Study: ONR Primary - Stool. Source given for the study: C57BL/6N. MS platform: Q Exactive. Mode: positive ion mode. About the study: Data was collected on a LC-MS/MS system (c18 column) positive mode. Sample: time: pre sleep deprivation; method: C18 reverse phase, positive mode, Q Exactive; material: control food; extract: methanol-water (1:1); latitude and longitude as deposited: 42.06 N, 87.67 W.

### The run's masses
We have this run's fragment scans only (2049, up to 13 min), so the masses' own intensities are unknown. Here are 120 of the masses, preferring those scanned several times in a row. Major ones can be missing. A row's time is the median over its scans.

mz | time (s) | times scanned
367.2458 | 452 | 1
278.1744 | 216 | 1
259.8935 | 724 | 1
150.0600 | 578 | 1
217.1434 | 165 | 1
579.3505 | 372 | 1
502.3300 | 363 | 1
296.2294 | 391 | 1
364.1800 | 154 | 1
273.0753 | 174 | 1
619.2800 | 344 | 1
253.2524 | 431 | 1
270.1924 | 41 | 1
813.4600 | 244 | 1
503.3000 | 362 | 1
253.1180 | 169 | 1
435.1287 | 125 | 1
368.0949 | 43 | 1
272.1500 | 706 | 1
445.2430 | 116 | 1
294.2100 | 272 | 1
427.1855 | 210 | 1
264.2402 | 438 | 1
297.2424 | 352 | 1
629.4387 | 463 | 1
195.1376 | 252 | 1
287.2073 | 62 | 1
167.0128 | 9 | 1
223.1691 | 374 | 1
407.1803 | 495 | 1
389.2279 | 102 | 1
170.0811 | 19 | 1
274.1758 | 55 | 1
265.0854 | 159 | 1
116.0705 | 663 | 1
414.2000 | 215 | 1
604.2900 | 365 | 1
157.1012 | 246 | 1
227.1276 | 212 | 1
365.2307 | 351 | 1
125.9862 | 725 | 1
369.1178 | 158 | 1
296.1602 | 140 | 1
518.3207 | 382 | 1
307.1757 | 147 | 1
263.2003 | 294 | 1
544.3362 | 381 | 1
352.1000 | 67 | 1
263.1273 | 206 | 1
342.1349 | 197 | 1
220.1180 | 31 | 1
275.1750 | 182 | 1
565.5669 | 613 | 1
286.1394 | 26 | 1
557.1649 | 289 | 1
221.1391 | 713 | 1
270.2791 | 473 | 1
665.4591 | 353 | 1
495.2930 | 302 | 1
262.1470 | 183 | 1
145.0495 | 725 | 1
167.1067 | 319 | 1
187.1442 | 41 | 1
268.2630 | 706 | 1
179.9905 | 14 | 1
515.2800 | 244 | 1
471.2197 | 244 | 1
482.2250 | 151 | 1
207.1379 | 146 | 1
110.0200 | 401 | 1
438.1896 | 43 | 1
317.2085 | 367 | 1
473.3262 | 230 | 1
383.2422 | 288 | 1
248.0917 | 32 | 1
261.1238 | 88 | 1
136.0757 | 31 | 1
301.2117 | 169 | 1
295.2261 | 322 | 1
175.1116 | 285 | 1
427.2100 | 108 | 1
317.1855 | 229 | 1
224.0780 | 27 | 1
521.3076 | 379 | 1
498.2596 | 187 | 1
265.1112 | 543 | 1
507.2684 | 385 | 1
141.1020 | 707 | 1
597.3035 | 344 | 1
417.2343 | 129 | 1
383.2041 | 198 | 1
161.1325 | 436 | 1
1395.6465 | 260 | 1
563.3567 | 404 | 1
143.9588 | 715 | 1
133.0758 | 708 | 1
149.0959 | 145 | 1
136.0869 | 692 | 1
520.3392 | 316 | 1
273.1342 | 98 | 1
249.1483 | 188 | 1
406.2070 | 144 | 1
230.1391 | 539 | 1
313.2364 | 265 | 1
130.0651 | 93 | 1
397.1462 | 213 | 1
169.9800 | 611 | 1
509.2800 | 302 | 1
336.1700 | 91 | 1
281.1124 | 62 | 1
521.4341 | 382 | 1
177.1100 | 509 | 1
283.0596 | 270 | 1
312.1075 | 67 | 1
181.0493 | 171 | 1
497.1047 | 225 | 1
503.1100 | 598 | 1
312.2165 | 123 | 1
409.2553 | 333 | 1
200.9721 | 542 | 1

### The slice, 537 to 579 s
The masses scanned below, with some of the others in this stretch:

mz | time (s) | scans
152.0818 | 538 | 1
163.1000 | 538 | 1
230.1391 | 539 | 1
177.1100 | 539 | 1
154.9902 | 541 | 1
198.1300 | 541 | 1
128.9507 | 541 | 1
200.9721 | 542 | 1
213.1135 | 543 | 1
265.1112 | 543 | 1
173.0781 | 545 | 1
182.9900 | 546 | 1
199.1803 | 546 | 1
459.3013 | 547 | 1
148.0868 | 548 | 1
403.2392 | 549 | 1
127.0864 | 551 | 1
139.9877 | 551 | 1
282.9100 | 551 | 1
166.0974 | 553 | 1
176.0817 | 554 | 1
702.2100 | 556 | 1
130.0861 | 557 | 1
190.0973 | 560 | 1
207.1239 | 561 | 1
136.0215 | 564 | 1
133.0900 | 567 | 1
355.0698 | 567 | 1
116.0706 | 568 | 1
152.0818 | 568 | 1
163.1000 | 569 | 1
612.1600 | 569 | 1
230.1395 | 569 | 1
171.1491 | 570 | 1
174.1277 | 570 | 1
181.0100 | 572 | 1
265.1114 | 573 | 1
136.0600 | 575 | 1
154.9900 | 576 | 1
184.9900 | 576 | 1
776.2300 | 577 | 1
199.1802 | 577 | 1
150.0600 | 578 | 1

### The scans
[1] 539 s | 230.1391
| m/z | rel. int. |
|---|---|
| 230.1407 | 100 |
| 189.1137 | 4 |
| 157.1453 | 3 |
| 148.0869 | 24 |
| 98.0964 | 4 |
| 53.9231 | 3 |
Ion C12H16N5+, likely [M+H]+ of C12H15N5; structure open. A better scan would help confirm this. Estimated probability 0.75.
Ranked candidates for C12H15N5 [M+H]+: Cc1cc(Nc2cc(C)nc(C)n2)nc(C)n1: 23% | other: 77%
Peak formulas, by exact mass: 98.0964 C6H12N+ | 148.0869 C8H10N3+ (C4H6N2 lost) | 189.1137 C10H13N4+ (C2H3N lost) | 230.1407 precursor

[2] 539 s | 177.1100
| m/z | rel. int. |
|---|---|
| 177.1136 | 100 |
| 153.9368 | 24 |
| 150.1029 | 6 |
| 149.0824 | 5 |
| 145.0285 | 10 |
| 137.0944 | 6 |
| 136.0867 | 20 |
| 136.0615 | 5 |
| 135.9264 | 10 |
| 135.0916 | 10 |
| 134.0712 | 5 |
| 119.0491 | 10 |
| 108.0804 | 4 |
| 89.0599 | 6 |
Small ions: 108.0804 C7H10N+.

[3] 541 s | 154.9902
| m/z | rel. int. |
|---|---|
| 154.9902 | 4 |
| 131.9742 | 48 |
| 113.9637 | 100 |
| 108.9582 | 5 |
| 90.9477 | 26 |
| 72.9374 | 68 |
Likely inorganic or metal-containing ion. Estimated probability 0.80.

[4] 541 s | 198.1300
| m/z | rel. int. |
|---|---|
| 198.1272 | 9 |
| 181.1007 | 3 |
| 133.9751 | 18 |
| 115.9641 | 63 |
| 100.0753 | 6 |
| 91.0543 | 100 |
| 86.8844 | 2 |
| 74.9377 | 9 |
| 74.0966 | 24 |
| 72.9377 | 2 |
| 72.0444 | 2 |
Small ions: 74.0966 C4H12N+.

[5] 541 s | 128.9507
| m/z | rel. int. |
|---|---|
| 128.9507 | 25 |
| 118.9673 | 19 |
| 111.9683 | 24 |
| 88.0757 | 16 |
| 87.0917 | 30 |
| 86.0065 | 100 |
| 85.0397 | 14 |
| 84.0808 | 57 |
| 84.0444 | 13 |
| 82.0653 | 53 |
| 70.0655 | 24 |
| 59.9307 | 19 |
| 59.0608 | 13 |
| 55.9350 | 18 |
Likely inorganic or metal-containing ion. A better scan would help confirm this. Estimated probability 0.78.

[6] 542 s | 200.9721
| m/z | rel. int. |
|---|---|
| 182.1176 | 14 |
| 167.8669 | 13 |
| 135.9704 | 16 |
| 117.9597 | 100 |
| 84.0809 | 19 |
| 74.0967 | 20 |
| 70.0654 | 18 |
Likely inorganic or metal-containing ion. Estimated probability 0.80.

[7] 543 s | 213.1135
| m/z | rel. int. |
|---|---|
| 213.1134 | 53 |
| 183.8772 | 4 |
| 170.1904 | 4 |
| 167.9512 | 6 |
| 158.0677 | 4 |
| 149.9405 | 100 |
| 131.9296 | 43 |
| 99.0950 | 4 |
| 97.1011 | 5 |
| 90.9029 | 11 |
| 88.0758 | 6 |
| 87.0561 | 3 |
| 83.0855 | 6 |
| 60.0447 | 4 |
Likely inorganic or metal-containing ion. Estimated probability 0.80.

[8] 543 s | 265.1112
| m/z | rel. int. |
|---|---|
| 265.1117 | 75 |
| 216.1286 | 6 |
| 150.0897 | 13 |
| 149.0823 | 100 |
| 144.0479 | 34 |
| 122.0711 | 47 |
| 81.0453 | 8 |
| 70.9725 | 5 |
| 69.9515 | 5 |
[M]+ of C12H17N4OS, probably Thiamine, Cc1ncc(C[n+]2csc(CCO)c2C)c(N)n1. Estimated probability 0.80. Likely class: Diazines.
Ranked candidates: Thiamine, Cc1ncc(C[n+]2csc(CCO)c2C)c(N)n1 as [M]+: 80% | Cc1nc(N)cc(C[n+]2csc(CCO)c2C)n1 as [M]+: 7% | CC1=C(CCO)SC2Nc3nc(C)ncc3CN12 as [M+H]+: 4% | other: 9%
Peak formulas, by exact mass: 81.0453 C4H5N2+ | 122.0711 C6H8N3+ from *Cc1cnc(C)nc1N | 144.0479 C6H10NOS+ | 149.0823 C7H9N4+ | 150.0897 C7H10N4+• | 265.1117 precursor

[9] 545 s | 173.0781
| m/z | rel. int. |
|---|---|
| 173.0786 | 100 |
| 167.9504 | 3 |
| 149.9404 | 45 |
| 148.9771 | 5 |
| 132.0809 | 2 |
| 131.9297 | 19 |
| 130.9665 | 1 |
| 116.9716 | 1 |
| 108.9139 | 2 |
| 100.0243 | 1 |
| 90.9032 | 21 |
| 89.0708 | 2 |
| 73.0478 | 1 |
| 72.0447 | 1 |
Likely inorganic or metal-containing ion. Estimated probability 0.80.

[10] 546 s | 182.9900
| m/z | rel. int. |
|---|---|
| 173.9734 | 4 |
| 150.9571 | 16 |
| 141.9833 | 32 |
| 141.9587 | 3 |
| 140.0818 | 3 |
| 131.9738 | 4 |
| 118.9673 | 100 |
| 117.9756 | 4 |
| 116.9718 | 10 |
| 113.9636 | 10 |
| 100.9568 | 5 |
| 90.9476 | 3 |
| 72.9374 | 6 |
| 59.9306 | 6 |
Likely inorganic or metal-containing ion. Estimated probability 0.80.

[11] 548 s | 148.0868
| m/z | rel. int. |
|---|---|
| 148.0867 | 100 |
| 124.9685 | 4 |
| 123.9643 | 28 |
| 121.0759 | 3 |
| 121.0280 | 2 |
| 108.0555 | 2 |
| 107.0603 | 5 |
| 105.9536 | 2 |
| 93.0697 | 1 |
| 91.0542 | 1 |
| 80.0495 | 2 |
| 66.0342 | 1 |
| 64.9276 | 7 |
Ion C8H10N3+, likely [M+H]+ of C8H9N3; structure open.

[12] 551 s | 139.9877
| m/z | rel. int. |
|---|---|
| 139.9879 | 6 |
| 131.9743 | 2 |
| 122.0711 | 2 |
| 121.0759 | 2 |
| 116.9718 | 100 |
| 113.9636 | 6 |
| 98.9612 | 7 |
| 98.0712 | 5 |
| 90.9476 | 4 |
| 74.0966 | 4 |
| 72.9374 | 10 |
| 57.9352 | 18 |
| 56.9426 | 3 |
Likely nickel adduct ion: NiC4H6N2+. Estimated probability 0.60.

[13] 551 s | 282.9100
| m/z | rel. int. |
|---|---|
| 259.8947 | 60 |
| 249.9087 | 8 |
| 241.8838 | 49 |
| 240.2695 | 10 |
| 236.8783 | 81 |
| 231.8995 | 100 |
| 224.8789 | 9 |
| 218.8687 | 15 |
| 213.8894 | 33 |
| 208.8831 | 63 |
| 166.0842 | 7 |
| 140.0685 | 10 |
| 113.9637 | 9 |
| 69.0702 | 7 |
Likely inorganic or metal-containing ion. Estimated probability 0.80.

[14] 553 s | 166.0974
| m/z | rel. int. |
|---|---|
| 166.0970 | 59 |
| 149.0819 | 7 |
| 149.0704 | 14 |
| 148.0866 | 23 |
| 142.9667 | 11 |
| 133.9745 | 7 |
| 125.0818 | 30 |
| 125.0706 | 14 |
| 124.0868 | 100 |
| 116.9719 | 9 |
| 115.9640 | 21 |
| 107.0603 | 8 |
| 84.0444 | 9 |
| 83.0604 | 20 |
Ion C8H12N3O+, likely [M+H]+ of C8H11N3O; structure open. Estimated probability 0.85.
Ranked candidates for C8H11N3O [M+H]+: N-(2,5-dimethylpyrimidin-4-yl)acetamide, CC(=O)Nc1nc(C)ncc1C (in silico): 9% | CC(=O)Nc1cnc(C)nc1C (in silico): 4% | CC(=O)Nc1nc(C)cnc1C (in silico): 4% | other: 83%
Peak formulas, by exact mass: 83.0604 C4H7N2+ (C4H5NO lost) | 84.0444 C4H6NO+ (C4H6N2 lost) | 107.0603 C6H7N2+ (C2H5NO lost) | 124.0868 C6H10N3+ (C2H2O lost) | 125.0706 C6H9N2O+ (C2H3N lost) | 148.0866 C8H10N3+ (H2O lost) | 149.0704 C8H9N2O+ (NH3 lost) | 166.0970 precursor

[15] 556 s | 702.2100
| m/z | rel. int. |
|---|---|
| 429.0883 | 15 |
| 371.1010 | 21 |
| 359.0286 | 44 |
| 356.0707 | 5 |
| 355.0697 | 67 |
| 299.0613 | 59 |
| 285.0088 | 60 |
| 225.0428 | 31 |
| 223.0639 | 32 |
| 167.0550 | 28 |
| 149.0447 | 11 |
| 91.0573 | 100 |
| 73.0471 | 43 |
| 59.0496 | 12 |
Likely siloxane background ion. Estimated probability 0.95.

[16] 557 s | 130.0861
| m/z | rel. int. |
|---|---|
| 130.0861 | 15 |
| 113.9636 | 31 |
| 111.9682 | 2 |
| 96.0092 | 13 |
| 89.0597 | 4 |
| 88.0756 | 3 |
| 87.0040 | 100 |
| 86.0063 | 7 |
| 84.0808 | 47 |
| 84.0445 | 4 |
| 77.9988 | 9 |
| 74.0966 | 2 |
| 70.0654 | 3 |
Best ion formula, uncertain: C6H12NO2+. Some main peaks are unassigned, so the spectrum may be mixed.

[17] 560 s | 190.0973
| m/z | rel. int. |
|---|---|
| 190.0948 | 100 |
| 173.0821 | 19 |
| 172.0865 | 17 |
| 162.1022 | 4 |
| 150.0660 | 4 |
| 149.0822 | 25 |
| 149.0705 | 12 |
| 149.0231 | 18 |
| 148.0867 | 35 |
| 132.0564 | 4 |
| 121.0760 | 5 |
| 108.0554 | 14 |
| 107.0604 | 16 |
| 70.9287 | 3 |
Mass differences fit H2O to 172.0865, CO to 162.1022, C2H2O to 148.0867. Small ions: 172.0865 C10H10N3+, 162.1022 C9H12N3+, 149.0822 C7H9N4+, 148.0867 C8H10N3+, 121.0760 C7H9N2+, 108.0554 C5H6N3+, 107.0604 C6H7N2+.

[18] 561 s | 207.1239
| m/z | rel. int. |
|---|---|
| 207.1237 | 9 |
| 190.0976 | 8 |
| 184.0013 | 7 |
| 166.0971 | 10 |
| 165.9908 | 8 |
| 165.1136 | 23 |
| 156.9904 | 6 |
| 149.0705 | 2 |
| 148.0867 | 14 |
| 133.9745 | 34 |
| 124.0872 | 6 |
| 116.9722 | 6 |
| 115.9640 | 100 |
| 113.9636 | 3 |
Ion formula C10H15N4O+; adduct and structure open. This ion alone may not settle the call. Some main peaks are unassigned, so the spectrum may be mixed.

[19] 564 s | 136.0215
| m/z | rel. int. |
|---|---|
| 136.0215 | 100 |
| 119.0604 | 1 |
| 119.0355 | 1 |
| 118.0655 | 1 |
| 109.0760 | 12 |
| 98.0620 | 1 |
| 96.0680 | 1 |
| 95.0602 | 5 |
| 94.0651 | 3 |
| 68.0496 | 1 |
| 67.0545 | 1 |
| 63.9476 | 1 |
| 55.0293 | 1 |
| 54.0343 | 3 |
No confident match or formula.

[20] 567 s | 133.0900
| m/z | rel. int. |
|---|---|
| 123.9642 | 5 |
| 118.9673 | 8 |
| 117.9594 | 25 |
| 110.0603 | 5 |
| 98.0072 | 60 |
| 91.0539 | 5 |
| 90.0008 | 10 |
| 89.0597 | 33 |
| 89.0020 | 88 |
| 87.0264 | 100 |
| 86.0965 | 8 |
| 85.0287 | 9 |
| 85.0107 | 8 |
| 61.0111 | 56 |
Small ions: 91.0539 C7H7+.

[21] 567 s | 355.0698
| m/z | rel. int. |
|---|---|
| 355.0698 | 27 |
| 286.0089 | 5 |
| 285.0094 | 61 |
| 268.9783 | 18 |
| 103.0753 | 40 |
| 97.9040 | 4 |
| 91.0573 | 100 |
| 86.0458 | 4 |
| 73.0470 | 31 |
Likely siloxane background ion. Estimated probability 0.95.

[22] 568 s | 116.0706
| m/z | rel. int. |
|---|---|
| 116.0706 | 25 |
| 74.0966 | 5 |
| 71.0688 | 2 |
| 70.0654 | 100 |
[M+H]+ of C5H9NO2, probably Proline, O=C(O)C1CCCN1. Estimated probability 0.79. Likely class: Carboxylic acids and derivatives.
Ranked candidates for C5H9NO2 [M+H]+: Proline, O=C(O)C1CCCN1: 79% | 2-(prop-1-enylamino)acetic acid, CC=CNCC(=O)O: 3% | other: 18%
Peak formulas, by exact mass: 70.0654 C4H8N+ pyrrolinium (proline/pyrrolidine immonium) | 116.0706 precursor

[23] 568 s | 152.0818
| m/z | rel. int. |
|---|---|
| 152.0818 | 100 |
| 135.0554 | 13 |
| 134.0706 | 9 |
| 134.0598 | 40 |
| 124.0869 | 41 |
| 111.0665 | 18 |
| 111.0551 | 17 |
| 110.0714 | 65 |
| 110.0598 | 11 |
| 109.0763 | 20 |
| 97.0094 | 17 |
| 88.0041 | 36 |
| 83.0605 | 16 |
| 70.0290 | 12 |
Best ion formula, uncertain: C7H10N3O+. Estimated probability 0.72.
Peak formulas, by exact mass: 70.0290 C3H4NO+ (C4H6N2 lost) | 83.0605 C4H7N2+ (C3H3NO lost) | 109.0763 C6H9N2+ (HNCO lost) | 110.0598 C6H8NO+ (CH2N2 lost) | 110.0714 C5H8N3+ (C2H2O lost) | 111.0551 C5H7N2O+ (C2H3N lost) | 124.0869 C6H10N3+ (CO lost) | 134.0706 C7H8N3+ (H2O lost) | 135.0554 C7H7N2O+ (NH3 lost) | 152.0818 precursor

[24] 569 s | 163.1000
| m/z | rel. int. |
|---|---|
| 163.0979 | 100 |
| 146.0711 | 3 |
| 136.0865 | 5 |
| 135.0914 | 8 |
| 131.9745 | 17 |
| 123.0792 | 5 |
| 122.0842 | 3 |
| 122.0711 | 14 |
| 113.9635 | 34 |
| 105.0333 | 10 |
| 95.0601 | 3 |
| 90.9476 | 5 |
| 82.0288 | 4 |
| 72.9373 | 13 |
No confident match or formula.

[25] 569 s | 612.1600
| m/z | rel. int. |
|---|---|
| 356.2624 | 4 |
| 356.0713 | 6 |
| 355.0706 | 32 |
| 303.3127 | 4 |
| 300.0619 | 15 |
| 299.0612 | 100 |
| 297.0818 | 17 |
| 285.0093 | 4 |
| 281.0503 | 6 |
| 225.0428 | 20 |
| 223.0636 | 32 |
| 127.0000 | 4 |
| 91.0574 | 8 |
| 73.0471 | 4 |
Likely siloxane background ion. Estimated probability 0.95.

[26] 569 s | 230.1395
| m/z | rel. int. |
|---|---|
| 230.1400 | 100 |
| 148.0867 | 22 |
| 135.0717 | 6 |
Ion C12H16N5+, likely [M+H]+ of C12H15N5; structure open. A better scan would help confirm this. Estimated probability 0.82.
Peak formulas, by exact mass: 148.0867 C8H10N3+ (C4H6N2 lost) | 230.1400 precursor

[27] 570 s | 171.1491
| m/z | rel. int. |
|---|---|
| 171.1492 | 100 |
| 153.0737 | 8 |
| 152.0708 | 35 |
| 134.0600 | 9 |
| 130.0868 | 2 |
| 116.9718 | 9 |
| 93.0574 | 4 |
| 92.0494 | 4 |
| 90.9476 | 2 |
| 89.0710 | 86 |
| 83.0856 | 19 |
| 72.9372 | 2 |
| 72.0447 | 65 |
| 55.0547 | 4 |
Tentatively 3-Cyclohexyl-1,1-dimethylurea, CN(C)C(=O)NC1CCCCC1 (C9H18N2O, [M+H]+). Estimated probability 0.68.
Ranked candidates for C9H18N2O [M+H]+: 3-Cyclohexyl-1,1-dimethylurea, CN(C)C(=O)NC1CCCCC1: 68% | other: 32%
Peak formulas, by exact mass: 55.0547 C4H7+ | 72.0447 C3H6NO+ (C6H13N lost) | 83.0856 C6H11+ (C3H8N2O lost) | 89.0710 C3H9N2O+ (C6H10 lost) | 92.0494 C6H6N+ | 171.1492 precursor

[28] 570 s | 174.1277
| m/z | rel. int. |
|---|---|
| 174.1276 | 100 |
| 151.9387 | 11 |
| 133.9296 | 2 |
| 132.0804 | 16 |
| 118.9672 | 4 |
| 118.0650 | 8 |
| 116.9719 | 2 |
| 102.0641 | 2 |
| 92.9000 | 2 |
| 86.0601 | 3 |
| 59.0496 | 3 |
Tentatively 2,2,4-Trimethyl-1,2-dihydroquinoline, CC1=CC(C)(C)Nc2ccccc21 (C12H15N, [M+H]+).

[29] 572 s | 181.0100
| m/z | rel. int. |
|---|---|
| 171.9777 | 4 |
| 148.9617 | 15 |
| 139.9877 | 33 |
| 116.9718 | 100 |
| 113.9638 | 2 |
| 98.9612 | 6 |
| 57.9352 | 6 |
Likely inorganic or metal-containing ion. Estimated probability 0.80.

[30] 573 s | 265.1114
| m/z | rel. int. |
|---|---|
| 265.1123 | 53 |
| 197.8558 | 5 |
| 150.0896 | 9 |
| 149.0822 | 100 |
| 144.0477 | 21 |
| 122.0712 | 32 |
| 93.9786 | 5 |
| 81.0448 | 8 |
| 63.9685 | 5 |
[M]+ of C12H17N4OS, probably Thiamine, Cc1ncc(C[n+]2csc(CCO)c2C)c(N)n1. Estimated probability 0.80. Likely class: Diazines.
Ranked candidates: Thiamine, Cc1ncc(C[n+]2csc(CCO)c2C)c(N)n1 as [M]+: 80% | Cc1nc(N)cc(C[n+]2csc(CCO)c2C)n1 as [M]+: 7% | CC1=C(CCO)SC2Nc3nc(C)ncc3CN12 as [M+H]+: 4% | other: 9%
Peak formulas, by exact mass: 81.0448 C4H5N2+ | 122.0712 C6H8N3+ from *Cc1cnc(C)nc1N | 144.0477 C6H10NOS+ | 149.0822 C7H9N4+ | 265.1123 precursor

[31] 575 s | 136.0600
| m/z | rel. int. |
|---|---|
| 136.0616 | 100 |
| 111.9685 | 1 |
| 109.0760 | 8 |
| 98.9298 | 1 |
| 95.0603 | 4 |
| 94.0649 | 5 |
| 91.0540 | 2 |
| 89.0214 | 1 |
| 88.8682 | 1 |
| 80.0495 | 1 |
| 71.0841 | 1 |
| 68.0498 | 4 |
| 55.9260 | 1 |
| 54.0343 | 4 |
Best ion formula, uncertain: C5H6N5+.

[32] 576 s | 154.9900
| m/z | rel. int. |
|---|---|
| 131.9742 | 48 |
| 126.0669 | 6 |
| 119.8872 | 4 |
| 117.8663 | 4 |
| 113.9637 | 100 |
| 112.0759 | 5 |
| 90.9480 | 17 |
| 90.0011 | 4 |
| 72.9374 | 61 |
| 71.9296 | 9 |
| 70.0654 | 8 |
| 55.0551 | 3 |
Likely inorganic or metal-containing ion. Estimated probability 0.80.

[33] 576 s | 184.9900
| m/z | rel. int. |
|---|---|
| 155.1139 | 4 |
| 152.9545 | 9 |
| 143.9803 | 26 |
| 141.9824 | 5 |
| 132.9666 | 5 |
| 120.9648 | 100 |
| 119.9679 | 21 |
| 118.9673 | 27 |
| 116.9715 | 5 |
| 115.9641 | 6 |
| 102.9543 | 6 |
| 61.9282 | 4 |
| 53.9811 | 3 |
Likely inorganic or metal-containing ion. Estimated probability 0.80.

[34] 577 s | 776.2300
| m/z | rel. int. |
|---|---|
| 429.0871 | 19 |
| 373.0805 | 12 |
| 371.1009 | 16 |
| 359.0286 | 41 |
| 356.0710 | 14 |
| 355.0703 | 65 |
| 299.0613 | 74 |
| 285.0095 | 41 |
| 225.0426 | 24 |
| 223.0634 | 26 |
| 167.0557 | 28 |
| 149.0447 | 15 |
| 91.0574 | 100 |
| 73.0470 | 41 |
Likely siloxane background ion. Estimated probability 0.95.

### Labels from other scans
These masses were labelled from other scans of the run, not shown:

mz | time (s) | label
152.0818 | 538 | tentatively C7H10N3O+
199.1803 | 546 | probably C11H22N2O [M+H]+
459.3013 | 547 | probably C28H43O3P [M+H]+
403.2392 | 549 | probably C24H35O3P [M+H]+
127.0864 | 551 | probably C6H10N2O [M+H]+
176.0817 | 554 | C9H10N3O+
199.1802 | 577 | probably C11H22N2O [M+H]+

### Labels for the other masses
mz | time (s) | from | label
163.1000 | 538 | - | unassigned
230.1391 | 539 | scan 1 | probably C12H15N5 [M+H]+
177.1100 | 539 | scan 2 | unassigned
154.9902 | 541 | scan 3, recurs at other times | probably an inorganic or metal-containing ion (perhaps background, or a peak's tail)
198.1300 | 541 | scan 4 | unassigned
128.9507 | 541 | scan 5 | probably an inorganic or metal-containing ion
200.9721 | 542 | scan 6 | probably an inorganic or metal-containing ion
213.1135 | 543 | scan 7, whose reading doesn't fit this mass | unassigned
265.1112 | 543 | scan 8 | likely Thiamine, C12H17N4OS [M]+
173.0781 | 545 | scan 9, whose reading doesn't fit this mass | unassigned
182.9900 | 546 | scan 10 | probably an inorganic or metal-containing ion
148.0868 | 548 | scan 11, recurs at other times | probably C8H9N3 [M+H]+ (perhaps background, or a peak's tail)
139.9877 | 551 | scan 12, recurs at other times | probably a nickel adduct ion (perhaps background, or a peak's tail)
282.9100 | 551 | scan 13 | probably an inorganic or metal-containing ion
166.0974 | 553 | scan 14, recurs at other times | probably C8H11N3O [M+H]+ (perhaps background, or a peak's tail)
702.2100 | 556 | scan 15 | probably a siloxane background ion
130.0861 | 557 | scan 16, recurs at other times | tentatively C6H12NO2+ (the spectrum may be mixed) (perhaps background, or a peak's tail)
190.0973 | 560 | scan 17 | unassigned
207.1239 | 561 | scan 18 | probably C10H15N4O+ (the spectrum may be mixed)
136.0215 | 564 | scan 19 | unassigned
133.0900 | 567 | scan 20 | unassigned
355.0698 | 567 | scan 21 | probably a siloxane background ion
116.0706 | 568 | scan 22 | likely Proline, C5H9NO2 [M+H]+
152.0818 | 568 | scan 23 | tentatively C7H10N3O+
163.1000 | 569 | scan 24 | unassigned
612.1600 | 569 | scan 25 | probably a siloxane background ion
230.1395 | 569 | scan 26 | probably C12H15N5 [M+H]+
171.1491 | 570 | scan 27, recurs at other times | tentatively 3-Cyclohexyl-1,1-dimethylurea, C9H18N2O [M+H]+ (perhaps background, or a peak's tail)
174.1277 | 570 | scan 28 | tentatively 2,2,4-Trimethyl-1,2-dihydroquinoline, C12H15N [M+H]+, usually a lab contaminant
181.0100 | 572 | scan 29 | probably an inorganic or metal-containing ion
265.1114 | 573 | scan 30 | likely Thiamine, C12H17N4OS [M]+
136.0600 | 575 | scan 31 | tentatively C5H6N5+
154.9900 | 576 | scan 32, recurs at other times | probably an inorganic or metal-containing ion (perhaps background, or a peak's tail)
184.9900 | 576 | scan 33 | probably an inorganic or metal-containing ion
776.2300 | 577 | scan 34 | probably a siloxane background ion
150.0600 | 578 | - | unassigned